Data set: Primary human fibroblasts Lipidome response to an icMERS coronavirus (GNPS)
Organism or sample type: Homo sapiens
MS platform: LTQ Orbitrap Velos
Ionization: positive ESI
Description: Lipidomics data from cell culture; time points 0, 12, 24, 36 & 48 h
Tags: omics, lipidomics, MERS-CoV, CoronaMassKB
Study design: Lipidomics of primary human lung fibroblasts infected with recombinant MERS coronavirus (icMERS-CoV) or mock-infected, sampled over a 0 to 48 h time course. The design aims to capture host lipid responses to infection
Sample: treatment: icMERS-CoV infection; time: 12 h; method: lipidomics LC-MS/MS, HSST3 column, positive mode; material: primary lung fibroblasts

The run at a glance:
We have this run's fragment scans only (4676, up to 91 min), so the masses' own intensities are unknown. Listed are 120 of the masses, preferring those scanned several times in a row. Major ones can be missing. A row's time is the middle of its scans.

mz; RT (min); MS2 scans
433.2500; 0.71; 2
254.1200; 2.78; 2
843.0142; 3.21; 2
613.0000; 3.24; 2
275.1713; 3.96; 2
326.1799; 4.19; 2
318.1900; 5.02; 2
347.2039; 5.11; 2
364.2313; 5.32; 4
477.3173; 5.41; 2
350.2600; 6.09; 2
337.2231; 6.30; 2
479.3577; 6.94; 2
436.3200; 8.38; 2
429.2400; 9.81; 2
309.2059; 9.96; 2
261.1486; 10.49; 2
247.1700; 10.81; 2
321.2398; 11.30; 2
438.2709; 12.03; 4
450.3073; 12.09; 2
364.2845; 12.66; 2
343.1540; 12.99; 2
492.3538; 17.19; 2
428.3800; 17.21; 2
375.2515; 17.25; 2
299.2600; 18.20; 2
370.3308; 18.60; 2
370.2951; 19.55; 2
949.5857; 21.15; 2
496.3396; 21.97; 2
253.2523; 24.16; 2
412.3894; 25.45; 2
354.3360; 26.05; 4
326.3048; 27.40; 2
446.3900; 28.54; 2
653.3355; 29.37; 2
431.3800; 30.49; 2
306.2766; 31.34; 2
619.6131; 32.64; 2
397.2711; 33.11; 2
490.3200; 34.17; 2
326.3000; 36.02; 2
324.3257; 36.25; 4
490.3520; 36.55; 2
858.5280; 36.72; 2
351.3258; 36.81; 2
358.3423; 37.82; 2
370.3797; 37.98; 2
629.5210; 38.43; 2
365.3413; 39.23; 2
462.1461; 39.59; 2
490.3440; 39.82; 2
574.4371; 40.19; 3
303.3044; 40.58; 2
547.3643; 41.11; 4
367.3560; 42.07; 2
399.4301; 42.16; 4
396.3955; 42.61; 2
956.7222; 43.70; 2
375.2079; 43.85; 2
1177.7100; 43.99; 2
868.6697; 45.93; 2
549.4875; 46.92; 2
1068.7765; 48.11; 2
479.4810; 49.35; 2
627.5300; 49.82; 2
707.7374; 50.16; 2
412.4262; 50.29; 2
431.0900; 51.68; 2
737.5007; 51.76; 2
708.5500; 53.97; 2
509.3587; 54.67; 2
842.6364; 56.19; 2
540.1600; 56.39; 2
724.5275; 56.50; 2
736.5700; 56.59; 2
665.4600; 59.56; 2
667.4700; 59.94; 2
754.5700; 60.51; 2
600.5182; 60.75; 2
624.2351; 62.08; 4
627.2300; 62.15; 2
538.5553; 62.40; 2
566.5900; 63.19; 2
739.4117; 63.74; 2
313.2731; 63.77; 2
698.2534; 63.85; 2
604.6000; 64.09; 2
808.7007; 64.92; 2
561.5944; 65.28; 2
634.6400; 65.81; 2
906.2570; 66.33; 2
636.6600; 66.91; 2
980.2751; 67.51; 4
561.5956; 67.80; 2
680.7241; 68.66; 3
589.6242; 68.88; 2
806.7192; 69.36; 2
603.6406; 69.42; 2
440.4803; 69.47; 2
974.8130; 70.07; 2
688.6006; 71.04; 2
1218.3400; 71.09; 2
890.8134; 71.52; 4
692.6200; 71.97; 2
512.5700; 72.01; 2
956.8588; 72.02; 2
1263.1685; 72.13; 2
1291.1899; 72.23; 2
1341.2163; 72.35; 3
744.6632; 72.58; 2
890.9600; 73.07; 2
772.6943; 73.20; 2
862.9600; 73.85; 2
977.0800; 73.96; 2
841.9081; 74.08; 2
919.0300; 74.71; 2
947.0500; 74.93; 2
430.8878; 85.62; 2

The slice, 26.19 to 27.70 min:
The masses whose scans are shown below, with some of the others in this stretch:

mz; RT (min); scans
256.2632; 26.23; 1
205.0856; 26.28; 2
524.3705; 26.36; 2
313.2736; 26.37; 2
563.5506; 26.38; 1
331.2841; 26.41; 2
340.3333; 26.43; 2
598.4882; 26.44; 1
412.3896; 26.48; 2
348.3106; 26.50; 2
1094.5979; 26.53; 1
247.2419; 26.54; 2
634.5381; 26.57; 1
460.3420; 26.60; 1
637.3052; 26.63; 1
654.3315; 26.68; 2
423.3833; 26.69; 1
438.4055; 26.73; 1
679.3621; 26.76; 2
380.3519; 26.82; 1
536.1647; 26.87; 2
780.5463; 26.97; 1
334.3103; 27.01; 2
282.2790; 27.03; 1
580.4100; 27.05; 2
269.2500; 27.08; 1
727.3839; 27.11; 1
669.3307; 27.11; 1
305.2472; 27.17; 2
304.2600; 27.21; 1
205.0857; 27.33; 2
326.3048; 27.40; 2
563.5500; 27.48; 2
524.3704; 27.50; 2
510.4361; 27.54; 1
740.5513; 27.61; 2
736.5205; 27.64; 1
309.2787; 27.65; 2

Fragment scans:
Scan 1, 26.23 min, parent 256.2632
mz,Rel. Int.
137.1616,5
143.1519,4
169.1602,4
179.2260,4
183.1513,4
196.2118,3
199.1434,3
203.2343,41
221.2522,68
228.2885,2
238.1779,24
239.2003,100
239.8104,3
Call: Ion formula probably C16H34NO+.

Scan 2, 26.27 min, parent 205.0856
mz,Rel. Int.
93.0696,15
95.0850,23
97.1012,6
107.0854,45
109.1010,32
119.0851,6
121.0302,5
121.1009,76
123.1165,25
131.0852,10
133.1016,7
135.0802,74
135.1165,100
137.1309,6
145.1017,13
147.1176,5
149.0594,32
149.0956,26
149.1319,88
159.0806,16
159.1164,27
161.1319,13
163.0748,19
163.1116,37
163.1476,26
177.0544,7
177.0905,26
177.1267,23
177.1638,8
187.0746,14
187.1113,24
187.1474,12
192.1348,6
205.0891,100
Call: Ion formula C12H13O3+; adduct and structure open.

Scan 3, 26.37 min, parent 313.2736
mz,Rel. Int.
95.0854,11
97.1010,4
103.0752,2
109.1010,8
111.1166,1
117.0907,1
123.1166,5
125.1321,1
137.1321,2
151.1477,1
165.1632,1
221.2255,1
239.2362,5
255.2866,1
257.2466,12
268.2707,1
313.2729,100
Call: Probably MG 16:0, C19H38O4, as [M+H-H2O]+.
Annotated peaks:
m/z 95.0854 C7H11+
m/z 97.1010 C7H13+
m/z 103.0752 C5H11O2+
m/z 109.1010 C8H13+
m/z 111.1166 C8H15+
m/z 117.0907 C6H13O2+ (C13H24O lost)
m/z 123.1166 C9H15+ (C10H22O3 lost)
m/z 125.1321 C9H17+ (C10H20O3 lost)
m/z 137.1321 C10H17+ (C9H20O3 lost)
m/z 151.1477 C11H19+ (C8H18O3 lost)
m/z 165.1632 C12H21+ (C7H16O3 lost)
m/z 221.2255 C16H29+ (C3H8O3 lost)
m/z 239.2362 C16H31O+ (C3H6O2 lost)
m/z 257.2466 C16H33O2+ (C3H4O lost)
m/z 313.2729 C19H37O3+ precursor

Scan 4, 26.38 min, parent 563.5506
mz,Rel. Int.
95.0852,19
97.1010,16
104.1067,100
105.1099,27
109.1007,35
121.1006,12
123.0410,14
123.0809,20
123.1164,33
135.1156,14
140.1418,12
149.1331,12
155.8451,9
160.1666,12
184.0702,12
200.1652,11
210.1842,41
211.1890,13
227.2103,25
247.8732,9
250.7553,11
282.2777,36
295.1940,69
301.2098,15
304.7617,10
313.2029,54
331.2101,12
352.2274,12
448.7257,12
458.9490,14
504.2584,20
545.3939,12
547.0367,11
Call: Ion formula probably C36H71N2O2+. This scan alone may not settle the call.
Annotated peaks:
m/z 95.0852 C7H11+
m/z 97.1010 C7H13+
m/z 104.1067 C5H14NO+
m/z 109.1007 C8H13+
m/z 121.1006 C9H13+
m/z 123.0809 C8H11O+
m/z 123.1164 C9H15+
m/z 135.1156 C10H15+
m/z 149.1331 C11H17+
m/z 200.1652 C11H22NO2+
m/z 210.1842 C13H24NO+
m/z 227.2103 C13H27N2O+
m/z 282.2777 C18H36NO+

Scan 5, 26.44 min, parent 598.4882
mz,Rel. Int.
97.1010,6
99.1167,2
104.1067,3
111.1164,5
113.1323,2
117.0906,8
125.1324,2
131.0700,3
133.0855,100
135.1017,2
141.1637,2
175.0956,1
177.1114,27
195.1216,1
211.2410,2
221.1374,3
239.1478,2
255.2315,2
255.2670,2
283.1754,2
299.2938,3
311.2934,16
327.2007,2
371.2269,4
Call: Ion C31H68NO9+, likely [M+NH4]+ of C31H64O9; structure open.
Chance of each structure for C31H64O9 [M+NH4]+:
0.48 CCCCCCCCCCCCCCCOCCOCCOCCOCCOCCOCCOCCOCCO
0.07 CC(C)CCCC(C)CCCC(C)CCOCCOCCOCCOCCOCCOCCOCCOCCO
0.45 not listed
Annotated peaks:
m/z 97.1010 C7H13+
m/z 111.1164 C8H15+
m/z 117.0906 C6H13O2+
m/z 311.2934 C20H39O2+

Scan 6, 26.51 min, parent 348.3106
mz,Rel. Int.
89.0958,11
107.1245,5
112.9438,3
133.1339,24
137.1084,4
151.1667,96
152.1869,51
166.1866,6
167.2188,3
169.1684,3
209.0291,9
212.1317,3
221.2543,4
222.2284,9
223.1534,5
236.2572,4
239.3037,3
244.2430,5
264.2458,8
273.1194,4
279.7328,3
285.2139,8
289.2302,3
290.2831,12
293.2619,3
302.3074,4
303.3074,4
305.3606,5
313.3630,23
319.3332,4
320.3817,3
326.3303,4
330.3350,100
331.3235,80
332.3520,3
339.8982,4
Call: Small ions: 133.1339 C6H17N2O+, 89.0958 C5H13O+. No formula scored well. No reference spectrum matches.

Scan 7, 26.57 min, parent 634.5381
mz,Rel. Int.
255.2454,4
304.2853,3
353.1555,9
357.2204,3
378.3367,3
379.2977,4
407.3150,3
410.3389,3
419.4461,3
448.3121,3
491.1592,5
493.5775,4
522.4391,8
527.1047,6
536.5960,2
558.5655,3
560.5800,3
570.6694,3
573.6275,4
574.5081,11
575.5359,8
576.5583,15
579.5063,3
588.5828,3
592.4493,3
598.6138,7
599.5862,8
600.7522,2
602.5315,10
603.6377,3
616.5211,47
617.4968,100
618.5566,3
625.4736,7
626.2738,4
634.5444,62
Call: Ion formula probably C39H72NO5+.

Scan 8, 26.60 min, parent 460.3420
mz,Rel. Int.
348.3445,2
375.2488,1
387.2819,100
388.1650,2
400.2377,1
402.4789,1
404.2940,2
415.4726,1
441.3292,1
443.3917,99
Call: Ion formula probably C28H46NO4+. This scan alone may not settle the call. Much of the strong signal is not assigned to this ion.

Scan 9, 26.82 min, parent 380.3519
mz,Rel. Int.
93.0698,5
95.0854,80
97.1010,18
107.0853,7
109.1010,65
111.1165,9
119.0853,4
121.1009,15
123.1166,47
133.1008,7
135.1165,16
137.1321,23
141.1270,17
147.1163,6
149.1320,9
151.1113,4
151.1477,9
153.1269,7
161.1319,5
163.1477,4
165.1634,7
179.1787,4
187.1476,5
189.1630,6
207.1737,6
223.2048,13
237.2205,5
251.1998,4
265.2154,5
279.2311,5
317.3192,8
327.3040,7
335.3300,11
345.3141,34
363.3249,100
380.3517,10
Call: Ion C24H46NO2+, likely [M+NH4]+ of C24H42O2; structure open.
Annotated peaks:
m/z 93.0698 C7H9+
m/z 95.0854 C7H11+
m/z 97.1010 C7H13+
m/z 107.0853 C8H11+
m/z 109.1010 C8H13+
m/z 111.1165 C8H15+
m/z 121.1009 C9H13+
m/z 123.1166 C9H15+
m/z 133.1008 C10H13+
m/z 135.1165 C10H15+
m/z 137.1321 C10H17+
m/z 141.1270 C9H17O+
m/z 147.1163 C11H15+
m/z 149.1320 C11H17+
m/z 151.1113 C10H15O+
m/z 151.1477 C11H19+
m/z 153.1269 C10H17O+
m/z 161.1319 C12H17+
m/z 163.1477 C12H19+
m/z 165.1634 C12H21+
m/z 179.1787 C13H23+
m/z 187.1476 C14H19+
m/z 189.1630 C14H21+
m/z 207.1737 C14H23O+ (C10H23NO lost)
m/z 223.2048 C15H27O+ (C9H19NO lost)
m/z 237.2205 C16H29O+ (C8H17NO lost)
m/z 251.1998 C16H27O2+ (C8H19N lost)
m/z 265.2154 C17H29O2+ (C7H17N lost)
m/z 279.2311 C18H31O2+ (C6H15N lost)
m/z 317.3192 C23H41+ (CH5NO2 lost)
m/z 327.3040 C24H39+ (2 H2O + NH3 lost)
m/z 335.3300 C23H43O+ (CH3NO lost)
m/z 345.3141 C24H41O+ (H2O + NH3 lost)
m/z 363.3249 C24H43O2+ (NH3 lost)
m/z 380.3517 C24H46NO2+ precursor

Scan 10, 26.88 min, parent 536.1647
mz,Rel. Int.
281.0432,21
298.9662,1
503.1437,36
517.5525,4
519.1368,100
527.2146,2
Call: Reads as siloxane background ion. This scan alone may not settle the call.

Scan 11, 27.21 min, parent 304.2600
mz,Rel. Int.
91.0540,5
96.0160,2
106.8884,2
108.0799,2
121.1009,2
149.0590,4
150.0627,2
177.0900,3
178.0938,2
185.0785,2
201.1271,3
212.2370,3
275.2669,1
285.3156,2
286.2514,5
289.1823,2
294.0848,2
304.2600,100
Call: Ion formula probably C18H35NNaO+. Another ion of the same compound would help confirm this.

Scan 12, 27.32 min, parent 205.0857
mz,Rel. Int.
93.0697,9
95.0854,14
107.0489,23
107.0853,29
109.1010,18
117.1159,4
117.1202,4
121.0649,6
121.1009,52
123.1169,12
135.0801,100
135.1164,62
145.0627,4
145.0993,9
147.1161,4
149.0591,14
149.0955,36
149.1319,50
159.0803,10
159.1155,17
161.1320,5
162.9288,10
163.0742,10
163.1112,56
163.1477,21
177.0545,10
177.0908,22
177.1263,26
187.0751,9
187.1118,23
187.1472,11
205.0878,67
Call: Ion formula C12H13O3+; adduct and structure open.

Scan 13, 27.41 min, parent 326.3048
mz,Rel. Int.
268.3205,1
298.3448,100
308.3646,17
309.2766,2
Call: Ion formula C20H40NO2+; adduct and structure open. Much of the strong signal is not assigned to this ion.

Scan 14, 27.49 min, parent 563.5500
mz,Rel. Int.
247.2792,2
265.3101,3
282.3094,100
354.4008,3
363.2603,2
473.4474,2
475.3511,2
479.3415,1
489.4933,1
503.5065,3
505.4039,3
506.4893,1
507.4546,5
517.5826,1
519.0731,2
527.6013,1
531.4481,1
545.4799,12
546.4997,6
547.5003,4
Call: Ion formula probably C36H71N2O2+. This scan alone may not settle the call. Much of the strong signal is not assigned to this ion.

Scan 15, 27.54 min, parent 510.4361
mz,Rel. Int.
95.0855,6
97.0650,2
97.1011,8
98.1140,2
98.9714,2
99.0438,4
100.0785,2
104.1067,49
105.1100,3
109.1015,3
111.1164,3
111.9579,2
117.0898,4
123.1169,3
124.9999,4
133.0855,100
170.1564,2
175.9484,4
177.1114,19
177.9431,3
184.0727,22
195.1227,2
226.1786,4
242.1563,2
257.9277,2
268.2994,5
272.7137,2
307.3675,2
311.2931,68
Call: Ion formula C27H60NO7+; adduct and structure open.
Annotated peaks:
m/z 95.0855 C7H11+
m/z 97.1011 C7H13+
m/z 117.0898 C6H13O2+
m/z 268.2994 C18H38N+

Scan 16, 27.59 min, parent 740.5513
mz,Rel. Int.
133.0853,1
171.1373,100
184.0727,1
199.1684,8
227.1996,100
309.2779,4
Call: Tentatively CCCCCCCCCCCC(=O)OCCOCCOCCOCCOCCOCCOCCOCCOCCOC(=O)CCCCCCC or a related isomer (C38H74O12, [M+NH4]+). Likely class: Glycerolipids.
Annotated peaks:
m/z 171.1373 C10H19O2+
m/z 199.1684 C12H23O2+
m/z 227.1996 C14H27O2+
m/z 309.2779 C20H37O2+

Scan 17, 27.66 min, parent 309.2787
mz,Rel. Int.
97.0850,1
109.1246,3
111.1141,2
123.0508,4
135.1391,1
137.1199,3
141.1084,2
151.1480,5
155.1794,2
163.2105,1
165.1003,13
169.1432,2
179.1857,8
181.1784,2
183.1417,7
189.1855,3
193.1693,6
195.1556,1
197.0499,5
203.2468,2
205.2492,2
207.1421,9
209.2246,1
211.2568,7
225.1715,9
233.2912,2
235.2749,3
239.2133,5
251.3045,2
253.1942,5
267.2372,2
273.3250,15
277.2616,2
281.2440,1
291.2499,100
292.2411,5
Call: Ion formula probably C20H37O2+. Much of the strong signal is not assigned to this ion.

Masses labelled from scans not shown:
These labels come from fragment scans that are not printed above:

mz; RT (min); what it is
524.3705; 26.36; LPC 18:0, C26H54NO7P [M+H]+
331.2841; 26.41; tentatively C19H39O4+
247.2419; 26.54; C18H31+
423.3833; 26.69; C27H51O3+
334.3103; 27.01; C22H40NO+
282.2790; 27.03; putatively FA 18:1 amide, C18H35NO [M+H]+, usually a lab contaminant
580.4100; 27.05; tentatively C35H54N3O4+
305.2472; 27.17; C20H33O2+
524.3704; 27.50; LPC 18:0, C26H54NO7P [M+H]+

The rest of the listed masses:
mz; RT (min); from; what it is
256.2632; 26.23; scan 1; tentatively C16H34NO+
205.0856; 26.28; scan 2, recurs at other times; probably C12H13O3+ (perhaps background, or a peak's tail)
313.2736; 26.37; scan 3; likely MG 16:0, C19H38O4 [M+H-H2O]+
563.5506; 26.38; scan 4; tentatively C36H71N2O2+
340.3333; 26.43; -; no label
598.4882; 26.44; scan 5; probably C31H64O9 [M+NH4]+
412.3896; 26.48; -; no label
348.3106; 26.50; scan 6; no label
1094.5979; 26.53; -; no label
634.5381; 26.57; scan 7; tentatively C39H72NO5+
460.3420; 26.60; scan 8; tentatively C28H46NO4+ (the spectrum may be mixed)
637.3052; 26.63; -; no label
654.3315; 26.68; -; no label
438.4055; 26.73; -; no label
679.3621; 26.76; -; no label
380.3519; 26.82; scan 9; probably C24H42O2 [M+NH4]+
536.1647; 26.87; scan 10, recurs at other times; probably a siloxane background ion (perhaps background, or a peak's tail)
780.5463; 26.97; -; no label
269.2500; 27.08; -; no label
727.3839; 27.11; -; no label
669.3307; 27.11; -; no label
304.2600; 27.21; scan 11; tentatively C18H35NNaO+
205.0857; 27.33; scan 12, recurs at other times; probably C12H13O3+ (perhaps background, or a peak's tail)
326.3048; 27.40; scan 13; probably C20H40NO2+ (the spectrum may be mixed)
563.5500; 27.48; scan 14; tentatively C36H71N2O2+ (the spectrum may be mixed)
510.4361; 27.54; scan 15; C27H60NO7+
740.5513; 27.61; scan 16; tentatively CCCCCCCCCCCC(=O)OCCOCCOCCOCCOCCOCCOCCOCCOCCOC(=O)CCCCCCC or an isomer, C38H74O12 [M+NH4]+, usually a lab contaminant
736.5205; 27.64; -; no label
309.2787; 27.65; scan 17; tentatively C20H37O2+ (the spectrum may be mixed)